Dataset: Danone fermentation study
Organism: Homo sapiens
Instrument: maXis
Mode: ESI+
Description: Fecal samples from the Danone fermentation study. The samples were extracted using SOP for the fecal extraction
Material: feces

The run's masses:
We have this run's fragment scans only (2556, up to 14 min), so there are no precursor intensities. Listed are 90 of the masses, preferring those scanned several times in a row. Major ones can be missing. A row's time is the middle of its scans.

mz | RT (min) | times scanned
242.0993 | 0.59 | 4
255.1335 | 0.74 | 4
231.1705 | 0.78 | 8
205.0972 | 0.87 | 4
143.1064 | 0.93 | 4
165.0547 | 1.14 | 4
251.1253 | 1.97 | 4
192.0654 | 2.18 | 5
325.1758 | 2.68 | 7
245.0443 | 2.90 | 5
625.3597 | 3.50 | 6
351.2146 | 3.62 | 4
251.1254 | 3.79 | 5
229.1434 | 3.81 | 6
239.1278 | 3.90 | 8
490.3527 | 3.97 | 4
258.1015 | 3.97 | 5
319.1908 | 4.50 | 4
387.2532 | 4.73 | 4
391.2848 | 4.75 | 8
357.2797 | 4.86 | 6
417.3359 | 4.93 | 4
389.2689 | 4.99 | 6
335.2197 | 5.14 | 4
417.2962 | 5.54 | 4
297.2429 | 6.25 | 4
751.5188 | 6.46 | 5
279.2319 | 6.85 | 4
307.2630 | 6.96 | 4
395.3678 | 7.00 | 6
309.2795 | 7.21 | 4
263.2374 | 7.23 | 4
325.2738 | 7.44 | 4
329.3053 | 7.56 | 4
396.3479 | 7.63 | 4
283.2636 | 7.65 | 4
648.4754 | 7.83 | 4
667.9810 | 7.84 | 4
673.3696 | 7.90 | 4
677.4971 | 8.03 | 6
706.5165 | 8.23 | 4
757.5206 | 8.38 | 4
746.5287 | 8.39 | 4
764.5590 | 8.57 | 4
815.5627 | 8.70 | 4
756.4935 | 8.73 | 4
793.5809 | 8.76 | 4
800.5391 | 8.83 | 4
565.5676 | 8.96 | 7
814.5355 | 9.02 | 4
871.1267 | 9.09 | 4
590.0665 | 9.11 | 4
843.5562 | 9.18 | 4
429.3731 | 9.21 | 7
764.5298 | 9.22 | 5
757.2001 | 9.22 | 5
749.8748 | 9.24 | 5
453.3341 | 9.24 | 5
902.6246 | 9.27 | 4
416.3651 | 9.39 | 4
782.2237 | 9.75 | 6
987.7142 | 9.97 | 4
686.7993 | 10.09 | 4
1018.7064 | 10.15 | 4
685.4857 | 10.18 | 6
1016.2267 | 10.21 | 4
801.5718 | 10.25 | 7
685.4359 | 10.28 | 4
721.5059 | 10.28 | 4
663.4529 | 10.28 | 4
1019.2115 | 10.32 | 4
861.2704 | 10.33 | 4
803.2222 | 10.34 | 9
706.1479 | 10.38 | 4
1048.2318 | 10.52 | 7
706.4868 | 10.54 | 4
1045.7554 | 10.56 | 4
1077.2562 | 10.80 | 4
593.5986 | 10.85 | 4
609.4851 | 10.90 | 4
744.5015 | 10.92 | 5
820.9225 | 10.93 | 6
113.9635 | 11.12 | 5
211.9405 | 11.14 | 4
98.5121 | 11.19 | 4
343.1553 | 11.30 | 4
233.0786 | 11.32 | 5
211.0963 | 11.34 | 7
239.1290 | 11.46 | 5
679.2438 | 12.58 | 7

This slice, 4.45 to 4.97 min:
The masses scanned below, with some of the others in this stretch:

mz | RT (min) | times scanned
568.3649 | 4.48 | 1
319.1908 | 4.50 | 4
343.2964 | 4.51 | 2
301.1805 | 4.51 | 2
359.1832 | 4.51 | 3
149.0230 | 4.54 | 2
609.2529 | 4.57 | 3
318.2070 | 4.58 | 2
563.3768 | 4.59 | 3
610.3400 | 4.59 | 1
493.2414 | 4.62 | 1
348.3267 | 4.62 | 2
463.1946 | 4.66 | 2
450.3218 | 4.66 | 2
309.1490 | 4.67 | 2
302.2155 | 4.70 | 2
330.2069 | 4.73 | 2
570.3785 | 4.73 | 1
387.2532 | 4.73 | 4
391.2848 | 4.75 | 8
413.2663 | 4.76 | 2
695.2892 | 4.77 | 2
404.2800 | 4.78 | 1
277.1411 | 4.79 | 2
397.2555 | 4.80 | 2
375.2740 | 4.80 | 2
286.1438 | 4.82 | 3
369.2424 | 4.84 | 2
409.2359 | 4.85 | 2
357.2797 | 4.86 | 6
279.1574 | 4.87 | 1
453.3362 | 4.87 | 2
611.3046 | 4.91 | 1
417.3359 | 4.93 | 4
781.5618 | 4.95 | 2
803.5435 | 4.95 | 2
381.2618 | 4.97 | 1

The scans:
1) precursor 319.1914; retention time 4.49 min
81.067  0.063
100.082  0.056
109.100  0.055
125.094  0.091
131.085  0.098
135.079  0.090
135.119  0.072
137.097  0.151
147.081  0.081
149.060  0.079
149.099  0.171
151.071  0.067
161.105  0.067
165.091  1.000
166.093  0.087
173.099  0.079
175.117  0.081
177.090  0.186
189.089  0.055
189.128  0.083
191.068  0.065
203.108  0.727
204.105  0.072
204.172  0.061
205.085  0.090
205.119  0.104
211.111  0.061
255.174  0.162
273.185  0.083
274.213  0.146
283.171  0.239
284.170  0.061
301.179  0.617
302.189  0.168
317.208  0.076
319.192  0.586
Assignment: Likely formula C19H26O4 ([M+H]+, ion C19H27O4+). This scan alone may not settle the call. (p = 0.72).
Peak formulas, by exact mass: m/z 319.192 precursor | m/z 301.179 C19H25O3+ | m/z 273.185 C18H25O2+ | m/z 255.174 C18H23O+ | m/z 177.090 C11H13O2+ | m/z 165.091 C10H13O2+ | m/z 149.060 C9H9O2+ | m/z 147.081 C10H11O+ | m/z 137.097 C9H13O+ | m/z 131.085 C10H11+ | m/z 109.100 C8H13+

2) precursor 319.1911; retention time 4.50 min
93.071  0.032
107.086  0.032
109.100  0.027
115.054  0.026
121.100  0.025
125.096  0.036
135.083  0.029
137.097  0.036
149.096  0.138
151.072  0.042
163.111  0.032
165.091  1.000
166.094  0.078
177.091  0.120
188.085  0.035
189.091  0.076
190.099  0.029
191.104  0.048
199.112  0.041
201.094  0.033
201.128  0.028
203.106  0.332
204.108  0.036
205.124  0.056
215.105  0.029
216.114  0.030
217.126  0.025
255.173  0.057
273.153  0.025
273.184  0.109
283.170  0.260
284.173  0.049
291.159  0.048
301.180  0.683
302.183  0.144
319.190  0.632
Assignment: Likely formula C19H26O4 ([M+H]+, ion C19H27O4+). (p = 0.83).
Possible structures for C19H26O4 [M+H]+ (probability): Cc1c(C)c2c(c(C)c1O)C=CC(C)(CCCC(C)C(=O)O)O2 (in silico): 12% | something else: 88%
Peak formulas, by exact mass: m/z 319.190 precursor | m/z 301.180 C19H25O3+ | m/z 291.159 C17H23O4+ | m/z 283.170 C19H23O2+ | m/z 273.184 C18H25O2+ | m/z 203.106 C13H15O2+ | m/z 199.112 C14H15O+ | m/z 189.091 C12H13O2+ | m/z 177.091 C11H13O2+ | m/z 165.091 C10H13O2+ | m/z 149.096 C10H13O+

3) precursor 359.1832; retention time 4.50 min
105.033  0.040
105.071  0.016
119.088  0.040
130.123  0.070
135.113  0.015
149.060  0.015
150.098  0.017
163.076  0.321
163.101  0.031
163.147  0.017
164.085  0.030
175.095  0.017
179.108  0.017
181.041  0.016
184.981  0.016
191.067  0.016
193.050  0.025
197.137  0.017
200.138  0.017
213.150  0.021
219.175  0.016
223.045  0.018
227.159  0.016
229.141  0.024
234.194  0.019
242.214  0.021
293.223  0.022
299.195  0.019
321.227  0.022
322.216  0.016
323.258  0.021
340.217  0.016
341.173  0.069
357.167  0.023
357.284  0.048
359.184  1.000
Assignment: Tentative composition C19H28NaO5+. (p = 0.55).
Peak formulas, by exact mass: m/z 359.184 precursor | m/z 341.173 C19H26NaO4+ | m/z 229.141 C10H22NaO4+ | m/z 193.050 C10H9O4+ | m/z 191.067 C9H12NaO3+ | m/z 163.147 C12H19+ | m/z 163.076 C10H11O2+ | m/z 149.060 C9H9O2+ | m/z 105.071 C8H9+ | m/z 105.033 C7H5O+

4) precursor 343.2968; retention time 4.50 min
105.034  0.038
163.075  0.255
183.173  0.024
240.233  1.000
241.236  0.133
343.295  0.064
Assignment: The ion is C19H39N2O3+. (p = 1.00).
Peak formulas, by exact mass: m/z 343.295 precursor | m/z 240.233 C15H30NO+ | m/z 163.075 C10H11O2+

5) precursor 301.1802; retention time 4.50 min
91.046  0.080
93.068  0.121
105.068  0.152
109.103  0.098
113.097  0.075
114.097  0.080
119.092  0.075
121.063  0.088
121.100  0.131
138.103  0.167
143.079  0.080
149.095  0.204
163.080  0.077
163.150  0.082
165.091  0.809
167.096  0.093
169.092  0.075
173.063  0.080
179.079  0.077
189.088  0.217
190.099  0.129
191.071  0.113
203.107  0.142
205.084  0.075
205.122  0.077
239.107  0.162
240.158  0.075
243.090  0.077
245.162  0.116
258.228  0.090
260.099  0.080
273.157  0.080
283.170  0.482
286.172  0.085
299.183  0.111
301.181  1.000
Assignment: Appears at about the same time as scan 1, and together they fit one molecule, C19H26O4, as [M+H]+ there and [M+H-H2O]+ here. So this ion is probably C19H25O3+.
Peak formulas, by exact mass: m/z 301.181 precursor | m/z 283.170 C19H23O2+ | m/z 239.107 C16H15O2+ | m/z 205.122 C13H17O2+ | m/z 203.107 C13H15O2+ | m/z 191.071 C11H11O3+ | m/z 190.099 C12H14O2+• | m/z 165.091 C10H13O2+ | m/z 149.095 C10H13O+ | m/z 121.100 C9H13+

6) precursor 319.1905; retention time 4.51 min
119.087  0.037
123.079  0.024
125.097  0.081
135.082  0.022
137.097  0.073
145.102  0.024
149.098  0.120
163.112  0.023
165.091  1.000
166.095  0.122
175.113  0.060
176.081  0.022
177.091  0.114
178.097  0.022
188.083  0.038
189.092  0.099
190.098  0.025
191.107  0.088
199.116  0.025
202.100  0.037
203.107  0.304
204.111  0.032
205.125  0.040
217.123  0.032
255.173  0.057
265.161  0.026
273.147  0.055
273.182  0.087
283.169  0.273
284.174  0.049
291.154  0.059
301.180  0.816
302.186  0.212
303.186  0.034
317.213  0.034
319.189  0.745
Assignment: Likely formula C19H26O4 ([M+H]+, ion C19H27O4+). (p = 0.87).
Possible structures for C19H26O4 [M+H]+ (probability): Cc1c(C)c2c(c(C)c1O)C=CC(C)(CCCC(C)C(=O)O)O2 (in silico): 11% | something else: 89%
Peak formulas, by exact mass: m/z 319.189 precursor | m/z 301.180 C19H25O3+ | m/z 283.169 C19H23O2+ | m/z 273.147 C17H21O3+ | m/z 255.173 C18H23O+ | m/z 203.107 C13H15O2+ | m/z 191.107 C12H15O2+ | m/z 177.091 C11H13O2+ | m/z 175.113 C12H15O+ | m/z 165.091 C10H13O2+ | m/z 137.097 C9H13O+ | m/z 125.097 C8H13O+

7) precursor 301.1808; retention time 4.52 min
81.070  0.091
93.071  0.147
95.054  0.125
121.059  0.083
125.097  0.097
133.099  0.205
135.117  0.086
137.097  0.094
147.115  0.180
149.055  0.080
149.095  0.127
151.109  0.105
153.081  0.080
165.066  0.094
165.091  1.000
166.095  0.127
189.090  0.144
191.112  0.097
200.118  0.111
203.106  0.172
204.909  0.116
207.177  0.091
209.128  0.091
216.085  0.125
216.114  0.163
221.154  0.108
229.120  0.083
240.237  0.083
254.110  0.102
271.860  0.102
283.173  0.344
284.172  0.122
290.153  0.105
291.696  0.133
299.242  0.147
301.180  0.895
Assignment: Comes out with scan 1, and together they fit one molecule, C19H26O4, as [M+H]+ there and [M+H-H2O]+ here. That would make the ion C19H25O3+.

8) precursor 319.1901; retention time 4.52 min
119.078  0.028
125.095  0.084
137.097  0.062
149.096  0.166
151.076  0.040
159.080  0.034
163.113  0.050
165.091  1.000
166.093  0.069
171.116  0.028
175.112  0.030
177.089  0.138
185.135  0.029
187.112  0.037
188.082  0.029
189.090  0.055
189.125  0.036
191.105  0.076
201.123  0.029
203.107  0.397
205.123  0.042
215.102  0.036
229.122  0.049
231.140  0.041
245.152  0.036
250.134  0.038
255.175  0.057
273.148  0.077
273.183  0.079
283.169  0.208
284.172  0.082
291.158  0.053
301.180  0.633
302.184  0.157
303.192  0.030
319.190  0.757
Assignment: Likely formula C19H26O4 ([M+H]+, ion C19H27O4+). (p = 0.86).
Possible structures for C19H26O4 [M+H]+ (probability): Cc1c(C)c2c(c(C)c1O)C=CC(C)(CCCC(C)C(=O)O)O2 (in silico): 11% | something else: 89%
Peak formulas, by exact mass: m/z 319.190 precursor | m/z 301.180 C19H25O3+ | m/z 291.158 C17H23O4+ | m/z 283.169 C19H23O2+ | m/z 273.183 C18H25O2+ | m/z 273.148 C17H21O3+ | m/z 255.175 C18H23O+ | m/z 229.122 C15H17O2+ | m/z 205.123 C13H17O2+ | m/z 203.107 C13H15O2+ | m/z 189.090 C12H13O2+ | m/z 165.091 C10H13O2+ | m/z 149.096 C10H13O+ | m/z 125.095 C8H13O+

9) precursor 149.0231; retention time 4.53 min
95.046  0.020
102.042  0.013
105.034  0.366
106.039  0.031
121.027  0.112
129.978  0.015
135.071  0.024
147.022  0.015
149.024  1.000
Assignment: The ion is C8H5O3+. This scan alone may not settle the call. (p = 0.97).
Peak formulas, by exact mass: m/z 105.034 C7H5O+

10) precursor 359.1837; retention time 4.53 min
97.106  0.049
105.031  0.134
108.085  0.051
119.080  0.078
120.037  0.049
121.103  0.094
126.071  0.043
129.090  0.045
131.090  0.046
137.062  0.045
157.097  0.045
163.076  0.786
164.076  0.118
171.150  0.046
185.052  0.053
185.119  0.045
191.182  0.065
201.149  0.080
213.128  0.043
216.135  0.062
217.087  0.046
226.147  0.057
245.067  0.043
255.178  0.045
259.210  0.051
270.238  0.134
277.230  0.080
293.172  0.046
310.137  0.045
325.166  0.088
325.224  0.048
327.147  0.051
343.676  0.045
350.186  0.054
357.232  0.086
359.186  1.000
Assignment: Tentative composition C21H27O5+. This scan alone may not settle the call.

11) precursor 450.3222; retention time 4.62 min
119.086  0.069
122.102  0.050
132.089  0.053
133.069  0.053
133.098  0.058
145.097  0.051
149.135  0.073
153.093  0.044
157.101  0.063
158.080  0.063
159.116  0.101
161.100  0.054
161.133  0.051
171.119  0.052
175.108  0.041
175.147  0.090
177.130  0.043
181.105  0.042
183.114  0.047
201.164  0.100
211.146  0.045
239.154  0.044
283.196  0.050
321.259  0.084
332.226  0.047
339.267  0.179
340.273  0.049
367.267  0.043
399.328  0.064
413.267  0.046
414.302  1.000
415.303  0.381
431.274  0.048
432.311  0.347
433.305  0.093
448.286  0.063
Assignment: Glycoursodeoxycholic acid, CC(CCC(=O)NCC(=O)O)C1CCC2C3C(O)CC4CC(O)CCC4(C)C3CCC12C or a close isomer (C26H43NO5, [M+H]+). (p = 0.92). Likely class: Steroids and steroid derivatives.
Peak formulas, by exact mass: m/z 432.311 C26H42NO4+ | m/z 414.302 C26H40NO3+ | m/z 339.267 C24H35O+ | m/z 321.259 C24H33+ | m/z 201.164 C15H21+ | m/z 175.147 C13H19+ | m/z 159.116 C12H15+ | m/z 157.101 C12H13+ | m/z 119.086 C9H11+

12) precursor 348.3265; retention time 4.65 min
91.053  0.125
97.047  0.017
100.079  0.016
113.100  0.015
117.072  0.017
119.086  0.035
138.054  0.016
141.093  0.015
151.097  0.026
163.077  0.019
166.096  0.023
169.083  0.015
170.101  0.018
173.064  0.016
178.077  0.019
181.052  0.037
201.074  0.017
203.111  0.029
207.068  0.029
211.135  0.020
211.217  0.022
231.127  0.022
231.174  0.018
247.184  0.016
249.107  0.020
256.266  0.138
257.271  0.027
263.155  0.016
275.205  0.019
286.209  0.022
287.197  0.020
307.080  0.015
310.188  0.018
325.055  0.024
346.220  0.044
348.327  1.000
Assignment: Tentative composition C23H42NO+. This scan alone may not settle the call.

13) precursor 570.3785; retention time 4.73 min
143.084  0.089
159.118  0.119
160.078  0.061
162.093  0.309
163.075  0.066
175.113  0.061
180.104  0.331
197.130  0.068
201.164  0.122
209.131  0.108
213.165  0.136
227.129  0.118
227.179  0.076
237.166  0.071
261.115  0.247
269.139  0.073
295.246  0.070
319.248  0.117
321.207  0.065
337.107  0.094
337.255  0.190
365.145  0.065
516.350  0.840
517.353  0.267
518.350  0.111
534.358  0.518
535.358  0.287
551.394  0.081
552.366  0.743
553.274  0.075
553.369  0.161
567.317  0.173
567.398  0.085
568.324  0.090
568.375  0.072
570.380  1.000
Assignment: Likely formula C34H51NO6 ([M+H]+, ion C34H52NO6+).

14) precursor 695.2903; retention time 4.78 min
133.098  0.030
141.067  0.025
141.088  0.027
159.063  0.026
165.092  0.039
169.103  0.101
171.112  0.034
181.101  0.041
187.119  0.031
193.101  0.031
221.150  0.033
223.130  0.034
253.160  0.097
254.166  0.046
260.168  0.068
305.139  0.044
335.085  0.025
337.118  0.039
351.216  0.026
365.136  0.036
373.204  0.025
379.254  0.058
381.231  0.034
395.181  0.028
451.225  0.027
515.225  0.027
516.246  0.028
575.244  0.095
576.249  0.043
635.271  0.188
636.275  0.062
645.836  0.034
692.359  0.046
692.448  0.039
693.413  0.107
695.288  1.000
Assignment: The ion is C32H48NaO15+. This scan alone may not settle the call. (p = 0.93).
Peak formulas, by exact mass: m/z 695.288 precursor | m/z 635.271 C32H43O13+ | m/z 575.244 C28H40NaO11+ | m/z 515.225 C26H36NaO9+ | m/z 395.181 C22H28NaO5+ | m/z 365.136 C20H22NaO5+ | m/z 351.216 C20H31O5+ | m/z 305.139 C17H21O5+ | m/z 223.130 C11H20NaO3+ | m/z 193.101 C15H13+ | m/z 181.101 C14H13+ | m/z 165.092 C10H13O2+ | m/z 159.063 C5H12NaO4+ | m/z 141.088 C6H14NaO2+

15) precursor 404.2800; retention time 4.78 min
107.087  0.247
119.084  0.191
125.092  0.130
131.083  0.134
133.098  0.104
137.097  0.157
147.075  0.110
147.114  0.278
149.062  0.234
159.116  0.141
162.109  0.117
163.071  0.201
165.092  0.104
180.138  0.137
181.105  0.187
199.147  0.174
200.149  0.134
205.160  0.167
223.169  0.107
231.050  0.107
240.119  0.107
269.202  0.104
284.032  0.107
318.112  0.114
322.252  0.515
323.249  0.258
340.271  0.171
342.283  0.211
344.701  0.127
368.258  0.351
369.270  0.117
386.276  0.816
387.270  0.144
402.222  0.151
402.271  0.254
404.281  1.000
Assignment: Tentative composition C24H38NO4+. Much of the strong signal is not assigned to this ion.

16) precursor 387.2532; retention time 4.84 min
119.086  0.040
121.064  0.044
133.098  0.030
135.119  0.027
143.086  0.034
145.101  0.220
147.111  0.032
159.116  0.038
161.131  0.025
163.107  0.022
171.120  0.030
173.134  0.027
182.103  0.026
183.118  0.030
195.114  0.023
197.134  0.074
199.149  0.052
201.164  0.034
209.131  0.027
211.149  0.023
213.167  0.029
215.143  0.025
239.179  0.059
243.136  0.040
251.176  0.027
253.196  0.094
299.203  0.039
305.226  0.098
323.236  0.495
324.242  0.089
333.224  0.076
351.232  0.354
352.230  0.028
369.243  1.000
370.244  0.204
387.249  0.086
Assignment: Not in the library, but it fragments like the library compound (CC(CCC(=O)OCC=CCO)C1CCC2C3C(=O)CC4CC(O)CCC4(C)C3CC(=O)C12C) offset by -88.0524 = -C4H8O2. 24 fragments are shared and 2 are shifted. Likely C24H34O4, observed as [M+H]+. The scaffold is a hypothesis.
Peak formulas, by exact mass: m/z 387.249 precursor | m/z 369.243 C24H33O3+ | m/z 351.232 C24H31O2+ | m/z 323.236 C23H31O+ | m/z 305.226 C23H29+ | m/z 253.196 C19H25+ | m/z 215.143 C15H19O+ | m/z 199.149 C15H19+ | m/z 159.116 C12H15+ | m/z 145.101 C11H13+ | m/z 143.086 C11H11+ | m/z 119.086 C9H11+

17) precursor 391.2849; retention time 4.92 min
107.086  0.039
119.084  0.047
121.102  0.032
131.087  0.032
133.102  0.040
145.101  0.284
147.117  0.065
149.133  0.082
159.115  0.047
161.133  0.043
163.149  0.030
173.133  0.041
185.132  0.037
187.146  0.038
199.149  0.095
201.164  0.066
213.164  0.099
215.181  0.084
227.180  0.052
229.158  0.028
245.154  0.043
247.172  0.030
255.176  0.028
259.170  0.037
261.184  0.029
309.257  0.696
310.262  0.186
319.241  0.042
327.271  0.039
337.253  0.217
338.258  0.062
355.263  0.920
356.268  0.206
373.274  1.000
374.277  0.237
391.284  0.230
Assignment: [M+H]+, C24H38O4, CC(CCC(=O)O)C1CCC2C3CCC4CC(O)CCC4(C)C3CC(=O)C12C, 12-Ketolithocholic acid [level 2].
Peak formulas, by exact mass: m/z 391.284 precursor | m/z 373.274 C24H37O3+ | m/z 355.263 C24H35O2+ | m/z 337.253 C24H33O+ | m/z 319.241 C24H31+ | m/z 309.257 C23H33+ | m/z 245.154 C16H21O2+ | m/z 229.158 C16H21O+ | m/z 227.180 C17H23+ | m/z 213.164 C16H21+ | m/z 201.164 C15H21+ | m/z 199.149 C15H19+ | m/z 185.132 C14H17+ | m/z 161.133 C12H17+ | m/z 149.133 C11H17+ | m/z 147.117 C11H15+ | m/z 145.101 C11H13+ | m/z 133.102 C10H13+ | m/z 121.102 C9H13+ | m/z 107.086 C8H11+

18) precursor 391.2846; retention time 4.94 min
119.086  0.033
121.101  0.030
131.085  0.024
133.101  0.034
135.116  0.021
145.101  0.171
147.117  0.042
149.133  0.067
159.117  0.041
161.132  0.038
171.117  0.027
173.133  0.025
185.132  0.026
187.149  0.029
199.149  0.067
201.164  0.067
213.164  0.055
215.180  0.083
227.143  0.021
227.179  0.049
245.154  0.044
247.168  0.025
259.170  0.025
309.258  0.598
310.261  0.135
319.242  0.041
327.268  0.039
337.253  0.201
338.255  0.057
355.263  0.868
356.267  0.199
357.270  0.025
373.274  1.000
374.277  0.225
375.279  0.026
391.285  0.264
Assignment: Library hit: 12-Ketolithocholic acid; C24H38O4; [M+H]+; CC(CCC(=O)O)C1CCC2C3CCC4CC(O)CCC4(C)C3CC(=O)C12C.
Peak formulas, by exact mass: m/z 391.285 precursor | m/z 373.274 C24H37O3+ | m/z 355.263 C24H35O2+ | m/z 337.253 C24H33O+ | m/z 327.268 C23H35O+ | m/z 319.242 C24H31+ | m/z 309.258 C23H33+ | m/z 259.170 C17H23O2+ | m/z 247.168 C16H23O2+ | m/z 245.154 C16H21O2+ | m/z 227.179 C17H23+ | m/z 215.180 C16H23+ | m/z 213.164 C16H21+ | m/z 201.164 C15H21+ | m/z 199.149 C15H19+ | m/z 161.132 C12H17+ | m/z 149.133 C11H17+ | m/z 145.101 C11H13+

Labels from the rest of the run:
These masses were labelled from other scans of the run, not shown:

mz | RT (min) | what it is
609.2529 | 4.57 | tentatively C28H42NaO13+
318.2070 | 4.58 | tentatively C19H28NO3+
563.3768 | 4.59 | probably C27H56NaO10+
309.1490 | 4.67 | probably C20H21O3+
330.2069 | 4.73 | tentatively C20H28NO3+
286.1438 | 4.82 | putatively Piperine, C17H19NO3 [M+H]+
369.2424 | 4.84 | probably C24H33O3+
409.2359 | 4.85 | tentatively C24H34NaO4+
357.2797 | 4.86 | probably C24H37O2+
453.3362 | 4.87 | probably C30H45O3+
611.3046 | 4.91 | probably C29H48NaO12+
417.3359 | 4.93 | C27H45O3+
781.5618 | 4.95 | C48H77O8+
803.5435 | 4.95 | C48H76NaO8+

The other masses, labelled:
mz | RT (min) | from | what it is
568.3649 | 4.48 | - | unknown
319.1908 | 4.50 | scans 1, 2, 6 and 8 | probably C19H26O4 [M+H]+
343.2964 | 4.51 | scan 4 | C19H39N2O3+
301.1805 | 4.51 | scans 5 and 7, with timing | probably [M+H-H2O]+ of the molecule that gives 319.1908 (C19H26O4)
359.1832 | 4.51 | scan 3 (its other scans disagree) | tentatively C19H28NaO5+
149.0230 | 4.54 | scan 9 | probably C8H5O3+
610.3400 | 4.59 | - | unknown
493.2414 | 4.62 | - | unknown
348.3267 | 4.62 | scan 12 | tentatively C23H42NO+
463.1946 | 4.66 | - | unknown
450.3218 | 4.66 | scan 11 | Glycoursodeoxycholic acid or an isomer, C26H43NO5 [M+H]+
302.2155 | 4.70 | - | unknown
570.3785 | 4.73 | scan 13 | probably C34H51NO6 [M+H]+
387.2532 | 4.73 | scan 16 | probably C24H34O4 [M+H]+
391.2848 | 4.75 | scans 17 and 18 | putatively 12-Ketolithocholic acid, C24H38O4 [M+H]+
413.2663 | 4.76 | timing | probably [M+Na]+ of the molecule that gives 391.2848 (putatively 12-Ketolithocholic acid)
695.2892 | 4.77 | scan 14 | probably C32H48NaO15+
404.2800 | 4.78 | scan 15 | tentatively C24H38NO4+ (the spectrum may be mixed)
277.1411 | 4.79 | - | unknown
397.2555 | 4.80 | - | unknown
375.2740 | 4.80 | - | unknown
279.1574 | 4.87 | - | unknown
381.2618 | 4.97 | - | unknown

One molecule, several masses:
- At 4.50 min, 2 masses probably come from one molecule, C19H26O4: 319.1908 [M+H]+ and 301.1805 [M+H-H2O]+.
- At 4.75 min, 2 masses probably come from one molecule, putatively 12-Ketolithocholic acid (C24H38O4): 391.2848 [M+H]+ and 413.2663 [M+Na]+.